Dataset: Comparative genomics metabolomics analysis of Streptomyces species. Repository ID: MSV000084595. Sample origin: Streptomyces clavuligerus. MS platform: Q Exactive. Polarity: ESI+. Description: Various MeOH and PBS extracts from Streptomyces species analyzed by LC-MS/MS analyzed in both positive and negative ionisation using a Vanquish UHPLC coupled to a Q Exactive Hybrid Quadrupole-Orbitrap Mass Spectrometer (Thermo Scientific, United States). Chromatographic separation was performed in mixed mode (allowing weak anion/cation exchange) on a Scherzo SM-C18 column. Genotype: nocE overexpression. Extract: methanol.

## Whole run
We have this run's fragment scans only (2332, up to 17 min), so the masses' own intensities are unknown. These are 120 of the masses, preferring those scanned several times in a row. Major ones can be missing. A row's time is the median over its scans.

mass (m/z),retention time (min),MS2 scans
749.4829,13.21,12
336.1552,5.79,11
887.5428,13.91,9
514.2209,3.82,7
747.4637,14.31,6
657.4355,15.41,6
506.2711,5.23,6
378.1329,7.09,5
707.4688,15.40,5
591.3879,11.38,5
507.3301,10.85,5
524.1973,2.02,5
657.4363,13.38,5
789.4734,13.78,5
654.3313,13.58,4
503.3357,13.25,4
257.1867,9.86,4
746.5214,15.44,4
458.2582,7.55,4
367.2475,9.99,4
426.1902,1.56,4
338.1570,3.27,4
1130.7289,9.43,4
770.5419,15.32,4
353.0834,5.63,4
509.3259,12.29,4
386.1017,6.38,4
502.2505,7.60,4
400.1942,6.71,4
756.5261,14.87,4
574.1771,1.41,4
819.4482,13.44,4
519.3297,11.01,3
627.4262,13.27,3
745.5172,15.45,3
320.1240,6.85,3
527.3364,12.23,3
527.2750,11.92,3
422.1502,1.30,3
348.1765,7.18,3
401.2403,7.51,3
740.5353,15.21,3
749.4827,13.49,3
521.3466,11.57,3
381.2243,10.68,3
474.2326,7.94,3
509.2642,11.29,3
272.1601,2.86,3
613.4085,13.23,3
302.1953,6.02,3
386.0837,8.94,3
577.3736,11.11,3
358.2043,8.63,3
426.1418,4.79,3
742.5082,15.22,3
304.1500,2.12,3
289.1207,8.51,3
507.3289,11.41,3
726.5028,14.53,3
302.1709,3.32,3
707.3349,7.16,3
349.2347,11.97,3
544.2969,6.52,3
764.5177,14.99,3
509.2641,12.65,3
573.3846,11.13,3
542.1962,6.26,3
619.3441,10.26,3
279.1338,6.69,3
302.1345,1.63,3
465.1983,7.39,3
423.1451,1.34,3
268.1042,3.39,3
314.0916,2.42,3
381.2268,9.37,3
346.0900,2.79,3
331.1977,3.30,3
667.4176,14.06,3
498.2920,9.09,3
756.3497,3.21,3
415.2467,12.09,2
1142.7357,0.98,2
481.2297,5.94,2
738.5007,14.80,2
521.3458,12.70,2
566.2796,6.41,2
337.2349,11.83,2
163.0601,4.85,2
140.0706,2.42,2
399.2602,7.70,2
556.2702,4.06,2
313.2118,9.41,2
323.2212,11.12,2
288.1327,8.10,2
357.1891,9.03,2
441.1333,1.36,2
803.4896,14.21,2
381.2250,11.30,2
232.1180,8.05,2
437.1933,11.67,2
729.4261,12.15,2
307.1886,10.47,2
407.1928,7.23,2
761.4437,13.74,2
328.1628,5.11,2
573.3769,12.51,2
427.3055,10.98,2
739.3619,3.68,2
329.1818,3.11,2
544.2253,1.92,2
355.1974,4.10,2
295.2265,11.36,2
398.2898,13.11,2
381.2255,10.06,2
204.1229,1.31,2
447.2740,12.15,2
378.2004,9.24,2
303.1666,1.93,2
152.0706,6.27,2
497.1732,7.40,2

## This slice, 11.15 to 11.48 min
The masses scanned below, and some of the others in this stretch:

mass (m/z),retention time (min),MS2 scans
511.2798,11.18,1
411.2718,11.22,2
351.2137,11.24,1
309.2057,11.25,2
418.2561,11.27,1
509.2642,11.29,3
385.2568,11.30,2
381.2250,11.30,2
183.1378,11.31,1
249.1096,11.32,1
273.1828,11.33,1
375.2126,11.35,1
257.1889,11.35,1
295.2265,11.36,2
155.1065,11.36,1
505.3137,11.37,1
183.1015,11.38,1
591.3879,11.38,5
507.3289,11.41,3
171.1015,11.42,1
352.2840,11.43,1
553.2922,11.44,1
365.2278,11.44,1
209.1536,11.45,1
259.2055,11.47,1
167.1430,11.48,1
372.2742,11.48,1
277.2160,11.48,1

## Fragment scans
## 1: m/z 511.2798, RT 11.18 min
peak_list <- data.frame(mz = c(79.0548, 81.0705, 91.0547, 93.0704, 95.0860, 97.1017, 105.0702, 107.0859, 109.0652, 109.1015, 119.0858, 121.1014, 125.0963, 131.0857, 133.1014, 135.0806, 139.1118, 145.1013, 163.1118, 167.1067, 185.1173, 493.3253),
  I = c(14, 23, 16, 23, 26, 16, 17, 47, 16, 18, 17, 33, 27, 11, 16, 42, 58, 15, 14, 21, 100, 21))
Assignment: Likely formula C29H38N2O6 ([M+H]+, ion C29H39N2O6+). This scan alone may not settle the call. Estimated probability 0.91.
Annotated peaks:
- 79.0548 C6H7+
- 81.0705 C6H9+
- 91.0547 C7H7+
- 93.0704 C7H9+
- 95.0860 C7H11+
- 97.1017 C7H13+
- 105.0702 C8H9+
- 107.0859 C8H11+
- 109.0652 C7H9O+
- 109.1015 C8H13+
- 119.0858 C9H11+
- 121.1014 C9H13+
- 125.0963 C8H13O+
- 131.0857 C10H11+
- 133.1014 C10H13+
- 135.0806 C9H11O+
- 139.1118 C9H15O+
- 145.1013 C11H13+
- 163.1118 C11H15O+
- 167.1067 C10H15O2+
- 185.1173 C10H17O3+

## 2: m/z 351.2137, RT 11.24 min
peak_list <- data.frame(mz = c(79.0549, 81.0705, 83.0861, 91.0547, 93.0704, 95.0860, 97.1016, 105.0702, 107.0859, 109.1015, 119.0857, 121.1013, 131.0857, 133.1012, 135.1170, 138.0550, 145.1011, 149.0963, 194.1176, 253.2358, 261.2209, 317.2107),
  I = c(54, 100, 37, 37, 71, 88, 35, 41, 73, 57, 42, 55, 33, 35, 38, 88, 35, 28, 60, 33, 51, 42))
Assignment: Fragments with one fitting formula: 149.0963 C10H13O+, 145.1011 C11H13+, 138.0550 C7H8NO2+, 135.1170 C10H15+, 133.1012 C10H13+, 131.0857 C10H11+, 121.1013 C9H13+, 119.0857 C9H11+, 109.1015 C8H13+, 107.0859 C8H11+, 105.0702 C8H9+, 97.1016 C7H13+, 95.0860 C7H11+, 93.0704 C7H9+, 91.0547 C7H7+, 83.0861 C6H11+, 81.0705 C6H9+.

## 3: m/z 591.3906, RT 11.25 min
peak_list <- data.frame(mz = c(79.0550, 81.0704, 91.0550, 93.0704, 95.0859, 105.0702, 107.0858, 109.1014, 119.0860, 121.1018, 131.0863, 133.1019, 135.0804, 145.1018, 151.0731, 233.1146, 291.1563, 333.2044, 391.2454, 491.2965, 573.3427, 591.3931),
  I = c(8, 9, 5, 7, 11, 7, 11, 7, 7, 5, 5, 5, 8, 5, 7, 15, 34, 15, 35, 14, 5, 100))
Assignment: Fragments with one fitting formula: 145.1018 C11H13+, 135.0804 C9H11O+, 121.1018 C9H13+, 119.0860 C9H11+, 109.1014 C8H13+, 107.0858 C8H11+, 105.0702 C8H9+, 95.0859 C7H11+, 93.0704 C7H9+, 81.0704 C6H9+.

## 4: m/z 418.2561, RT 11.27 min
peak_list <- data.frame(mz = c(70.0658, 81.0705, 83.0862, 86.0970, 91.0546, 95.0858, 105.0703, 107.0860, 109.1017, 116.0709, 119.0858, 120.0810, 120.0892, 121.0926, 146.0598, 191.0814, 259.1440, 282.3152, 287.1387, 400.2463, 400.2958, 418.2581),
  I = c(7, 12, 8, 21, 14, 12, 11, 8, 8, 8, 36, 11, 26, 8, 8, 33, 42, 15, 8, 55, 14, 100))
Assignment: Best ion formula, uncertain: C22H37NNaO5+. Estimated probability 0.59.
Annotated peaks:
- 70.0658 C4H8N+
- 81.0705 C6H9+
- 83.0862 C6H11+
- 86.0970 C5H12N+
- 91.0546 C7H7+
- 95.0858 C7H11+
- 105.0703 C8H9+
- 107.0860 C8H11+
- 109.1017 C8H13+
- 116.0709 C5H10NO2+
- 119.0858 C9H11+
- 120.0810 C8H10N+
- 146.0598 C9H8NO+
- 400.2463 C22H35NNaO4+ (H2O lost)
- 418.2581 C22H37NNaO5+ precursor

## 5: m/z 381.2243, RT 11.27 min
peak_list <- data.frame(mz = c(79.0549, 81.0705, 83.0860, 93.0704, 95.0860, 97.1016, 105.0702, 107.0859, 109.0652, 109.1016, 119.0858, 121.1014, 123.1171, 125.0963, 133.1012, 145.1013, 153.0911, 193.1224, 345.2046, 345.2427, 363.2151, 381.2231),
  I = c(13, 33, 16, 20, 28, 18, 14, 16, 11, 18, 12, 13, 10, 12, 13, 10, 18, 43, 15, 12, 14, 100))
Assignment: Neutral losses: H2O to 363.2151, 2 H2O to 345.2046. Fragments with one fitting formula: 145.1013 C11H13+, 133.1012 C10H13+, 125.0963 C8H13O+, 123.1171 C9H15+, 121.1014 C9H13+, 119.0858 C9H11+, 109.1016 C8H13+, 109.0652 C7H9O+, 107.0859 C8H11+, 105.0702 C8H9+, 97.1016 C7H13+, 95.0860 C7H11+, 93.0704 C7H9+, 83.0860 C6H11+, 81.0705 C6H9+. Tentative formulas, best first: C19H34NaO6+ 0.32. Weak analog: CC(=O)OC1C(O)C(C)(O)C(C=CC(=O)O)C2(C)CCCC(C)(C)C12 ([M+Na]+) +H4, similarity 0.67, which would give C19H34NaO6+.

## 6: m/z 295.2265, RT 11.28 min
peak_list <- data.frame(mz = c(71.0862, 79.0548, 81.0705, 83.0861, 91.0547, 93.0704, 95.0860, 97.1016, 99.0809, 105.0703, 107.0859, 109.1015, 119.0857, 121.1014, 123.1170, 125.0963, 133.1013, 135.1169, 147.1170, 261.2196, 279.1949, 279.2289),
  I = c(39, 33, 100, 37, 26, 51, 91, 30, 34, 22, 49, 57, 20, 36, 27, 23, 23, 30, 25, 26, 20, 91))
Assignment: The ion is C18H31O3+. Estimated probability 1.00.
Annotated peaks:
- 71.0862 C5H11+
- 79.0548 C6H7+
- 81.0705 C6H9+
- 83.0861 C6H11+
- 91.0547 C7H7+
- 93.0704 C7H9+
- 95.0860 C7H11+
- 97.1016 C7H13+
- 99.0809 C6H11O+
- 105.0703 C8H9+
- 107.0859 C8H11+
- 109.1015 C8H13+
- 119.0857 C9H11+
- 121.1014 C9H13+
- 123.1170 C9H15+
- 125.0963 C8H13O+
- 133.1013 C10H13+
- 135.1169 C10H15+
- 147.1170 C11H15+
- 279.1949 C17H27O3+ (CH4 lost)

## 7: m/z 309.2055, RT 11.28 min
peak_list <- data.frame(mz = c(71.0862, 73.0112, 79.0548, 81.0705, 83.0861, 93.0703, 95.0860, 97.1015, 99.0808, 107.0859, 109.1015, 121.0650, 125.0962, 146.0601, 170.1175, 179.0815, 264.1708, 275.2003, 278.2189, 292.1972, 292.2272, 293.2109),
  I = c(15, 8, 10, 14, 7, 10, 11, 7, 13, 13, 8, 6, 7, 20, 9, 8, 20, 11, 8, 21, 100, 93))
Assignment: Best ion formula, uncertain: C18H29O4+.

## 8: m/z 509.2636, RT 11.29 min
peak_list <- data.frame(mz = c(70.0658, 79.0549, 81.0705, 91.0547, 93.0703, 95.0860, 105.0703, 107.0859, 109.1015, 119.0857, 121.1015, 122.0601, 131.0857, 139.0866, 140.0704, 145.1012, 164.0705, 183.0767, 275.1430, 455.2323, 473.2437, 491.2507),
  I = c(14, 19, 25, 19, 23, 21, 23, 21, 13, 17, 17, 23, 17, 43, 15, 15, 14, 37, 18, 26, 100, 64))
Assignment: Likely formula C29H36N2O6 ([M+H]+, ion C29H37N2O6+). Estimated probability 0.97.
Annotated peaks:
- 70.0658 C4H8N+
- 79.0549 C6H7+
- 81.0705 C6H9+
- 91.0547 C7H7+
- 93.0703 C7H9+
- 95.0860 C7H11+
- 105.0703 C8H9+
- 107.0859 C8H11+
- 109.1015 C8H13+
- 119.0857 C9H11+
- 121.1015 C9H13+
- 122.0601 C7H8NO+
- 131.0857 C10H11+
- 139.0866 C7H11N2O+
- 140.0704 C7H10NO2+
- 145.1012 C11H13+
- 164.0705 C9H10NO2+
- 183.0767 C8H11N2O3+
- 275.1430 C20H19O+
- 455.2323 C29H31N2O3+ (3 H2O lost)
- 473.2437 C29H33N2O4+ (2 H2O lost)

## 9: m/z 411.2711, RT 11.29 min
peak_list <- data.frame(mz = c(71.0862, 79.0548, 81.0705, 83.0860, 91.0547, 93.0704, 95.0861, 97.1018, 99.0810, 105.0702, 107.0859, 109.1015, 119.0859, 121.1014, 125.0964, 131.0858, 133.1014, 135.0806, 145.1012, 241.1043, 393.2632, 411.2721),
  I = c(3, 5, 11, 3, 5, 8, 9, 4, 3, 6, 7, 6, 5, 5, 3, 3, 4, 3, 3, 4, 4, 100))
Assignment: Fragments with one fitting formula: 145.1012 C11H13+, 135.0806 C9H11O+, 133.1014 C10H13+, 131.0858 C10H11+, 125.0964 C8H13O+, 121.1014 C9H13+, 119.0859 C9H11+, 109.1015 C8H13+, 107.0859 C8H11+, 105.0702 C8H9+, 99.0810 C6H11O+, 97.1018 C7H13+, 95.0861 C7H11+, 93.0704 C7H9+, 91.0547 C7H7+, 83.0860 C6H11+, 79.0548 C6H7+.

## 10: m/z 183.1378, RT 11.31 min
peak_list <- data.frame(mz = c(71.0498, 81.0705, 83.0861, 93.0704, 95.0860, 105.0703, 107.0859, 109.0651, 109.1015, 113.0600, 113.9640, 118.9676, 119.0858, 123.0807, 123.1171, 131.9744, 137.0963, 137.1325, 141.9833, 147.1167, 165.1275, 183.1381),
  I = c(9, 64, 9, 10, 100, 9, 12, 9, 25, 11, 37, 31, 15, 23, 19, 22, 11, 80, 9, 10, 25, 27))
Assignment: The ion is C11H19O2+. Estimated probability 1.00.
Annotated peaks:
- 71.0498 C4H7O+
- 81.0705 C6H9+
- 83.0861 C6H11+
- 93.0704 C7H9+ (C4H10O2 lost)
- 95.0860 C7H11+ (C4H8O2 lost)
- 105.0703 C8H9+
- 107.0859 C8H11+ (C3H8O2 lost)
- 109.0651 C7H9O+ (C4H10O lost)
- 109.1015 C8H13+ (C3H6O2 lost)
- 113.0600 C6H9O2+ (C5H10 lost)
- 119.0858 C9H11+
- 123.0807 C8H11O+ (C3H8O lost)
- 123.1171 C9H15+ (C2H4O2 lost)
- 137.0963 C9H13O+ (C2H6O lost)
- 137.1325 C10H17+ (CH2O2 lost)
- 147.1167 C11H15+ (2 H2O lost)
- 165.1275 C11H17O+ (H2O lost)
- 183.1381 C11H19O2+ precursor

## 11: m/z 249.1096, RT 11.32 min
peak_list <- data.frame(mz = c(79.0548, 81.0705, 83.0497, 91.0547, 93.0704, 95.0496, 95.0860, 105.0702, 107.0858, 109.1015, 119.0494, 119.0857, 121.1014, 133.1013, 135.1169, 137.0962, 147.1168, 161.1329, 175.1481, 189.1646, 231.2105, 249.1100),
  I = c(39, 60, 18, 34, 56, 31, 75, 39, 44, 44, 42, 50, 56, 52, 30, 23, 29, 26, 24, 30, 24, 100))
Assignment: Likely formula C12H18O4 ([M+Na]+, ion C12H18NaO4+). Estimated probability 0.88.
Annotated peaks:
- 79.0548 C6H7+
- 81.0705 C6H9+
- 83.0497 C5H7O+
- 91.0547 C7H7+
- 93.0704 C7H9+
- 95.0496 C6H7O+
- 95.0860 C7H11+
- 105.0702 C8H9+
- 107.0858 C8H11+
- 109.1015 C8H13+
- 119.0494 C8H7O+
- 119.0857 C9H11+
- 121.1014 C9H13+
- 133.1013 C10H13+
- 135.1169 C10H15+
- 137.0962 C9H13O+
- 147.1168 C11H15+
- 249.1100 C12H18NaO4+ precursor

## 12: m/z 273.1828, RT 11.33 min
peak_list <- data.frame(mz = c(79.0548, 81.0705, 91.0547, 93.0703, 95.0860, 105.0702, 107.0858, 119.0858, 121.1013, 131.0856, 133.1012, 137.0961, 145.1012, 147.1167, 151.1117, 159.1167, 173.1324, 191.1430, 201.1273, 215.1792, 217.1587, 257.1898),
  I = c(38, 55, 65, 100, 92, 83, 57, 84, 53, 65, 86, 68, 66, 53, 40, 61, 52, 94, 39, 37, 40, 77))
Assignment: Possibly a dimer of the ion at 137.0961. Fragments with one fitting formula: 173.1324 C13H17+, 159.1167 C12H15+, 151.1117 C10H15O+, 147.1167 C11H15+, 137.0961 C9H13O+, 133.1012 C10H13+, 121.1013 C9H13+, 119.0858 C9H11+, 107.0858 C8H11+, 105.0702 C8H9+, 95.0860 C7H11+, 93.0703 C7H9+, 91.0547 C7H7+, 81.0705 C6H9+.

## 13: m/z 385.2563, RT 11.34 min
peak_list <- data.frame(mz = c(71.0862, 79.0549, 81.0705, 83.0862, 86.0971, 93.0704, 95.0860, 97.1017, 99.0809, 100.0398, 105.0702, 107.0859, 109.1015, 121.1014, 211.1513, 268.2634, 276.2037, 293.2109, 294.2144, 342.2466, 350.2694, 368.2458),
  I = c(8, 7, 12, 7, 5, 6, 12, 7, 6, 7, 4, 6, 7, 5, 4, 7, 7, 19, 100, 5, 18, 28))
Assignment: Fragments with one fitting formula: 109.1015 C8H13+, 107.0859 C8H11+, 100.0398 C4H6NO2+, 99.0809 C6H11O+, 97.1017 C7H13+, 95.0860 C7H11+, 93.0704 C7H9+, 81.0705 C6H9+.

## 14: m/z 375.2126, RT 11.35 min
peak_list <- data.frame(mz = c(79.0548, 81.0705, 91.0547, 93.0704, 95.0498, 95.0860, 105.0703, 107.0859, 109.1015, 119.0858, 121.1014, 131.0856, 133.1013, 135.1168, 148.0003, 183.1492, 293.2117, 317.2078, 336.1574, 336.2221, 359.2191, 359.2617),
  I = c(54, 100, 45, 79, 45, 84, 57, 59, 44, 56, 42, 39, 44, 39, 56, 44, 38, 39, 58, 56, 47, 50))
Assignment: Fragments with one fitting formula: 135.1168 C10H15+, 133.1013 C10H13+, 131.0856 C10H11+, 121.1014 C9H13+, 119.0858 C9H11+, 109.1015 C8H13+, 107.0859 C8H11+, 105.0703 C8H9+, 95.0860 C7H11+, 95.0498 C6H7O+, 93.0704 C7H9+, 91.0547 C7H7+, 79.0548 C6H7+.

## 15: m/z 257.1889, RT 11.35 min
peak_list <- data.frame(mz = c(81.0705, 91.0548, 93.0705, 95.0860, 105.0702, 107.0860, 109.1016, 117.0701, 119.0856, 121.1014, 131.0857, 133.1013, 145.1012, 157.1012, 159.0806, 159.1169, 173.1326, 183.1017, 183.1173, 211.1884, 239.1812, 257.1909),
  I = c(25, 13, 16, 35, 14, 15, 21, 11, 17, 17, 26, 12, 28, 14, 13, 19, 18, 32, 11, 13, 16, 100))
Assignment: The ion is C18H25O+. Estimated probability 1.00.
Annotated peaks:
- 81.0705 C6H9+
- 91.0548 C7H7+
- 93.0705 C7H9+
- 95.0860 C7H11+
- 105.0702 C8H9+
- 107.0860 C8H11+
- 109.1016 C8H13+
- 117.0701 C9H9+
- 119.0856 C9H11+
- 121.1014 C9H13+
- 131.0857 C10H11+
- 133.1013 C10H13+
- 145.1012 C11H13+
- 157.1012 C12H13+
- 159.0806 C11H11O+ (C7H14 lost)
- 159.1169 C12H15+ (C6H10O lost)
- 173.1326 C13H17+ (C5H8O lost)
- 183.1173 C14H15+ (C4H10O lost)
- 257.1909 C18H25O+ precursor

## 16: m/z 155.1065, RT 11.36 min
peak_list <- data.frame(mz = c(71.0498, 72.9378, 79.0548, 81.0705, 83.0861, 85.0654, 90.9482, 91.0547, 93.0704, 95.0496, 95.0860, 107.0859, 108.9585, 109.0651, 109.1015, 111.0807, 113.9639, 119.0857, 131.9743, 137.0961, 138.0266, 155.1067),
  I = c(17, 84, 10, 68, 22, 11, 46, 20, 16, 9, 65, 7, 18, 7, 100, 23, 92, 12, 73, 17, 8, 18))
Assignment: Likely formula C9H14O2 ([M+H]+, ion C9H15O2+). Estimated probability 0.82.
Chance of each structure for C9H14O2 [M+H]+:
- 4-Oxo-2-nonenal, CCCCCC(=O)C=CC=O: 6%
- 5-pentyl-3H-furan-2-one, CCCCCC1=CCC(=O)O1: 6%
- 2-propan-2-ylcyclohexane-1,4-dione, CC(C)C1CC(=O)CCC1=O: 3%
- not listed: 85%
Annotated peaks:
- 71.0498 C4H7O+ (C5H8O lost)
- 79.0548 C6H7+ (C3H8O2 lost)
- 81.0705 C6H9+ (C3H6O2 lost)
- 83.0861 C6H11+ (C3H4O2 lost)
- 85.0654 C5H9O+ (C4H6O lost)
- 91.0547 C7H7+
- 93.0704 C7H9+ (C2H6O2 lost)
- 95.0496 C6H7O+ (C3H8O lost)
- 95.0860 C7H11+ (C2H4O2 lost)
- 107.0859 C8H11+ (CH4O2 lost)
- 109.0651 C7H9O+ (C2H6O lost)
- 109.1015 C8H13+ (CH2O2 lost)
- 111.0807 C7H11O+ (C2H4O lost)
- 119.0857 C9H11+ (2 H2O lost)
- 137.0961 C9H13O+ (H2O lost)
- 155.1067 C9H15O2+ precursor

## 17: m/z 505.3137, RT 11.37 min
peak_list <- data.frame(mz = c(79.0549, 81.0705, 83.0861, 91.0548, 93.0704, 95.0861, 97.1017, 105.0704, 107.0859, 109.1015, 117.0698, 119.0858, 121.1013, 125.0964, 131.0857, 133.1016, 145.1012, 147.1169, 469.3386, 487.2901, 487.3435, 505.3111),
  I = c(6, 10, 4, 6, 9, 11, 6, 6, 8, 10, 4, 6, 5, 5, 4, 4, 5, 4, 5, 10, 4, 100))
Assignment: Neutral losses: HCl to 469.3386. Fragments with one fitting formula: 147.1169 C11H15+, 145.1012 C11H13+, 133.1016 C10H13+, 131.0857 C10H11+, 125.0964 C8H13O+, 121.1013 C9H13+, 119.0858 C9H11+, 117.0698 C9H9+, 109.1015 C8H13+, 107.0859 C8H11+, 105.0704 C8H9+, 97.1017 C7H13+, 95.0861 C7H11+, 93.0704 C7H9+, 91.0548 C7H7+, 83.0861 C6H11+.

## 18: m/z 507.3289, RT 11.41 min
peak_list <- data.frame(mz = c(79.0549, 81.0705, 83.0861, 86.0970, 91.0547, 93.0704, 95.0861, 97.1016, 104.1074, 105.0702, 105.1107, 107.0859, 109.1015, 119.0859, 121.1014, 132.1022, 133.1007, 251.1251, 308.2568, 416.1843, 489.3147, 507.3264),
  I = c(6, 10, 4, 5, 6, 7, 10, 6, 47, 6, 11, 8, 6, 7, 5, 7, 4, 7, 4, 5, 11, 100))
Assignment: Fragments with one fitting formula: 132.1022 C6H14NO2+, 121.1014 C9H13+, 119.0859 C9H11+, 109.1015 C8H13+, 107.0859 C8H11+, 105.0702 C8H9+, 104.1074 C5H14NO+, 97.1016 C7H13+, 95.0861 C7H11+, 93.0704 C7H9+, 91.0547 C7H7+, 86.0970 C5H12N+, 83.0861 C6H11+, 81.0705 C6H9+.

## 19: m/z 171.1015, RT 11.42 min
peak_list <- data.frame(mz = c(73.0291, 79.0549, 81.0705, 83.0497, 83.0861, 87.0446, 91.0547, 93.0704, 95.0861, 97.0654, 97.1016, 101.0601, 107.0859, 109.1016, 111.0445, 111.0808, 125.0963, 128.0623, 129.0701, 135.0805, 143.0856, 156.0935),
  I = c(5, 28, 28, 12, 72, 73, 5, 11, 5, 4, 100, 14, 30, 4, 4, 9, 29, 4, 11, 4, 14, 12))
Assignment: The ion is C9H15O3+. Estimated probability 1.00.
Annotated peaks:
- 73.0291 C3H5O2+ (C6H10O lost)
- 79.0549 C6H7+ (C3H8O3 lost)
- 81.0705 C6H9+ (C3H6O3 lost)
- 83.0497 C5H7O+ (C4H8O2 lost)
- 83.0861 C6H11+ (C3H4O3 lost)
- 87.0446 C4H7O2+ (C5H8O lost)
- 91.0547 C7H7+
- 93.0704 C7H9+ (C2H6O3 lost)
- 95.0861 C7H11+ (C2H4O3 lost)
- 97.1016 C7H13+ (C2H2O3 lost)
- 101.0601 C5H9O2+ (C4H6O lost)
- 107.0859 C8H11+ (CH2O2 + H2O lost)
- 111.0445 C6H7O2+ (C3H8O lost)
- 111.0808 C7H11O+ (C2H4O2 lost)
- 125.0963 C8H13O+ (CH2O2 lost)

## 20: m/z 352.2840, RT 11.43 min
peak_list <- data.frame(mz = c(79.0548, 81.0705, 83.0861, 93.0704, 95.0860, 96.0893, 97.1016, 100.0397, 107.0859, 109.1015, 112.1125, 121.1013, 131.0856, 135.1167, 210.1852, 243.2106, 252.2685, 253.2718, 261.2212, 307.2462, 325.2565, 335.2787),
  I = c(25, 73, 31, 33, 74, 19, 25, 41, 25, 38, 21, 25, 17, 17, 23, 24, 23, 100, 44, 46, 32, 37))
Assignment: Best ion formula, uncertain: C21H38NO3+. Estimated probability 0.88.
Annotated peaks:
- 79.0548 C6H7+
- 81.0705 C6H9+
- 83.0861 C6H11+
- 93.0704 C7H9+
- 95.0860 C7H11+
- 97.1016 C7H13+
- 100.0397 C4H6NO2+
- 107.0859 C8H11+
- 109.1015 C8H13+
- 112.1125 C7H14N+
- 121.1013 C9H13+
- 131.0856 C10H11+
- 135.1167 C10H15+
- 210.1852 C13H24NO+
- 243.2106 C18H27+
- 252.2685 C17H34N+
- 261.2212 C18H29O+ (C3H9NO2 lost)

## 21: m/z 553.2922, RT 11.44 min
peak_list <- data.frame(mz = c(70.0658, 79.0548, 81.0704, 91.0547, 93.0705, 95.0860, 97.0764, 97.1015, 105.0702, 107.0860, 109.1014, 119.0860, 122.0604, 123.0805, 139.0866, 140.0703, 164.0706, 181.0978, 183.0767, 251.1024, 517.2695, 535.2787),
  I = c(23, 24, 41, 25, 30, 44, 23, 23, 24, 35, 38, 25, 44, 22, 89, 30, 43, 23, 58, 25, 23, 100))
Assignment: Best ion formula, uncertain: C31H41N2O7+. Estimated probability 0.88.
Annotated peaks:
- 70.0658 C4H8N+
- 79.0548 C6H7+
- 81.0704 C6H9+
- 91.0547 C7H7+
- 93.0705 C7H9+
- 95.0860 C7H11+
- 97.0764 C5H9N2+
- 97.1015 C7H13+
- 105.0702 C8H9+
- 107.0860 C8H11+
- 109.1014 C8H13+
- 119.0860 C9H11+
- 122.0604 C7H8NO+
- 123.0805 C8H11O+
- 139.0866 C7H11N2O+
- 140.0703 C7H10NO2+
- 164.0706 C9H10NO2+
- 181.0978 C9H13N2O2+
- 183.0767 C8H11N2O3+
- 251.1024 C12H15N2O4+
- 517.2695 C31H37N2O5+ (2 H2O lost)

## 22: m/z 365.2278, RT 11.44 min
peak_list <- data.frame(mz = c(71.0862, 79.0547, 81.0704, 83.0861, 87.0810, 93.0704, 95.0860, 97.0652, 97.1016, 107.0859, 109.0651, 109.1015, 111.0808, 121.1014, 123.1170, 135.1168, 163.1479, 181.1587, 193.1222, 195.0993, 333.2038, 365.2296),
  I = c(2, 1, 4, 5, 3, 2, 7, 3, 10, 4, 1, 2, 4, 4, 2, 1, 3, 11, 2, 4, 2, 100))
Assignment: Ion C16H33N2O7+; neutral C16H32N2O7, RDBE 2; structure open.
Annotated peaks:
- 71.0862 C5H11+
- 79.0547 C6H7+
- 81.0704 C6H9+
- 83.0861 C6H11+
- 87.0810 C5H11O+
- 93.0704 C7H9+
- 95.0860 C7H11+
- 97.0652 C6H9O+
- 97.1016 C7H13+
- 107.0859 C8H11+
- 109.0651 C7H9O+
- 109.1015 C8H13+
- 111.0808 C7H11O+
- 121.1014 C9H13+
- 123.1170 C9H15+
- 135.1168 C10H15+
- 163.1479 C12H19+
- 181.1587 C12H21O+
- 193.1222 C12H17O2+
- 365.2296 C16H33N2O7+ precursor

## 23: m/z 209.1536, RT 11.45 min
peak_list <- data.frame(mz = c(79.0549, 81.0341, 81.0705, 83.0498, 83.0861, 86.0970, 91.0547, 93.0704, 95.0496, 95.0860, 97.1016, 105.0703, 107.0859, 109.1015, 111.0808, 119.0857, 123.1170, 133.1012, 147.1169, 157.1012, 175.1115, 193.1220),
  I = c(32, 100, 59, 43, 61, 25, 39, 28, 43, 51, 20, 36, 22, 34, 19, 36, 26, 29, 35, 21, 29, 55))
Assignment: Fragments with one fitting formula: 147.1169 C11H15+, 133.1012 C10H13+, 123.1170 C9H15+, 119.0857 C9H11+, 111.0808 C7H11O+, 109.1015 C8H13+, 107.0859 C8H11+, 105.0703 C8H9+, 97.1016 C7H13+, 95.0860 C7H11+, 95.0496 C6H7O+, 93.0704 C7H9+, 91.0547 C7H7+, 86.0970 C5H12N+, 83.0861 C6H11+, 83.0498 C5H7O+, 81.0705 C6H9+.

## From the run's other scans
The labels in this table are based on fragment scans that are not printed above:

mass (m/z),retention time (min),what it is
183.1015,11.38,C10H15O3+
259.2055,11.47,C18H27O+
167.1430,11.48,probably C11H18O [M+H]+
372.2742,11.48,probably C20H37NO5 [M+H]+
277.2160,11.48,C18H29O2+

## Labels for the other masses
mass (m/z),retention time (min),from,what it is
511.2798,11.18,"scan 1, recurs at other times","probably C29H38N2O6 [M+H]+ (perhaps background, or a peak's tail)"
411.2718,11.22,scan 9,no label
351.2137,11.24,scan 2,no label
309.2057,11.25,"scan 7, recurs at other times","tentatively C18H29O4+ (perhaps background, or a peak's tail)"
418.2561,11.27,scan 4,tentatively C22H37NNaO5+
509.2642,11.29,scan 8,probably C29H36N2O6 [M+H]+
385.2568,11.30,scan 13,no label
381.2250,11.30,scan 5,no label
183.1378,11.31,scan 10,C11H19O2+
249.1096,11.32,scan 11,probably C12H18O4 [M+Na]+
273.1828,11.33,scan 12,no label
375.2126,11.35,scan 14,no label
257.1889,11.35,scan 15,C18H25O+
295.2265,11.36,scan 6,C18H31O3+
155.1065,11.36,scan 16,probably C9H14O2 [M+H]+
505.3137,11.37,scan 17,no label
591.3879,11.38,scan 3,no label
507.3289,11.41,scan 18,no label
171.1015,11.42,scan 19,C9H15O3+
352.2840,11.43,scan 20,tentatively C21H38NO3+
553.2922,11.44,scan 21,tentatively C31H41N2O7+
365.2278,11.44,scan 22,C16H33N2O7+
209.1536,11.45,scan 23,no label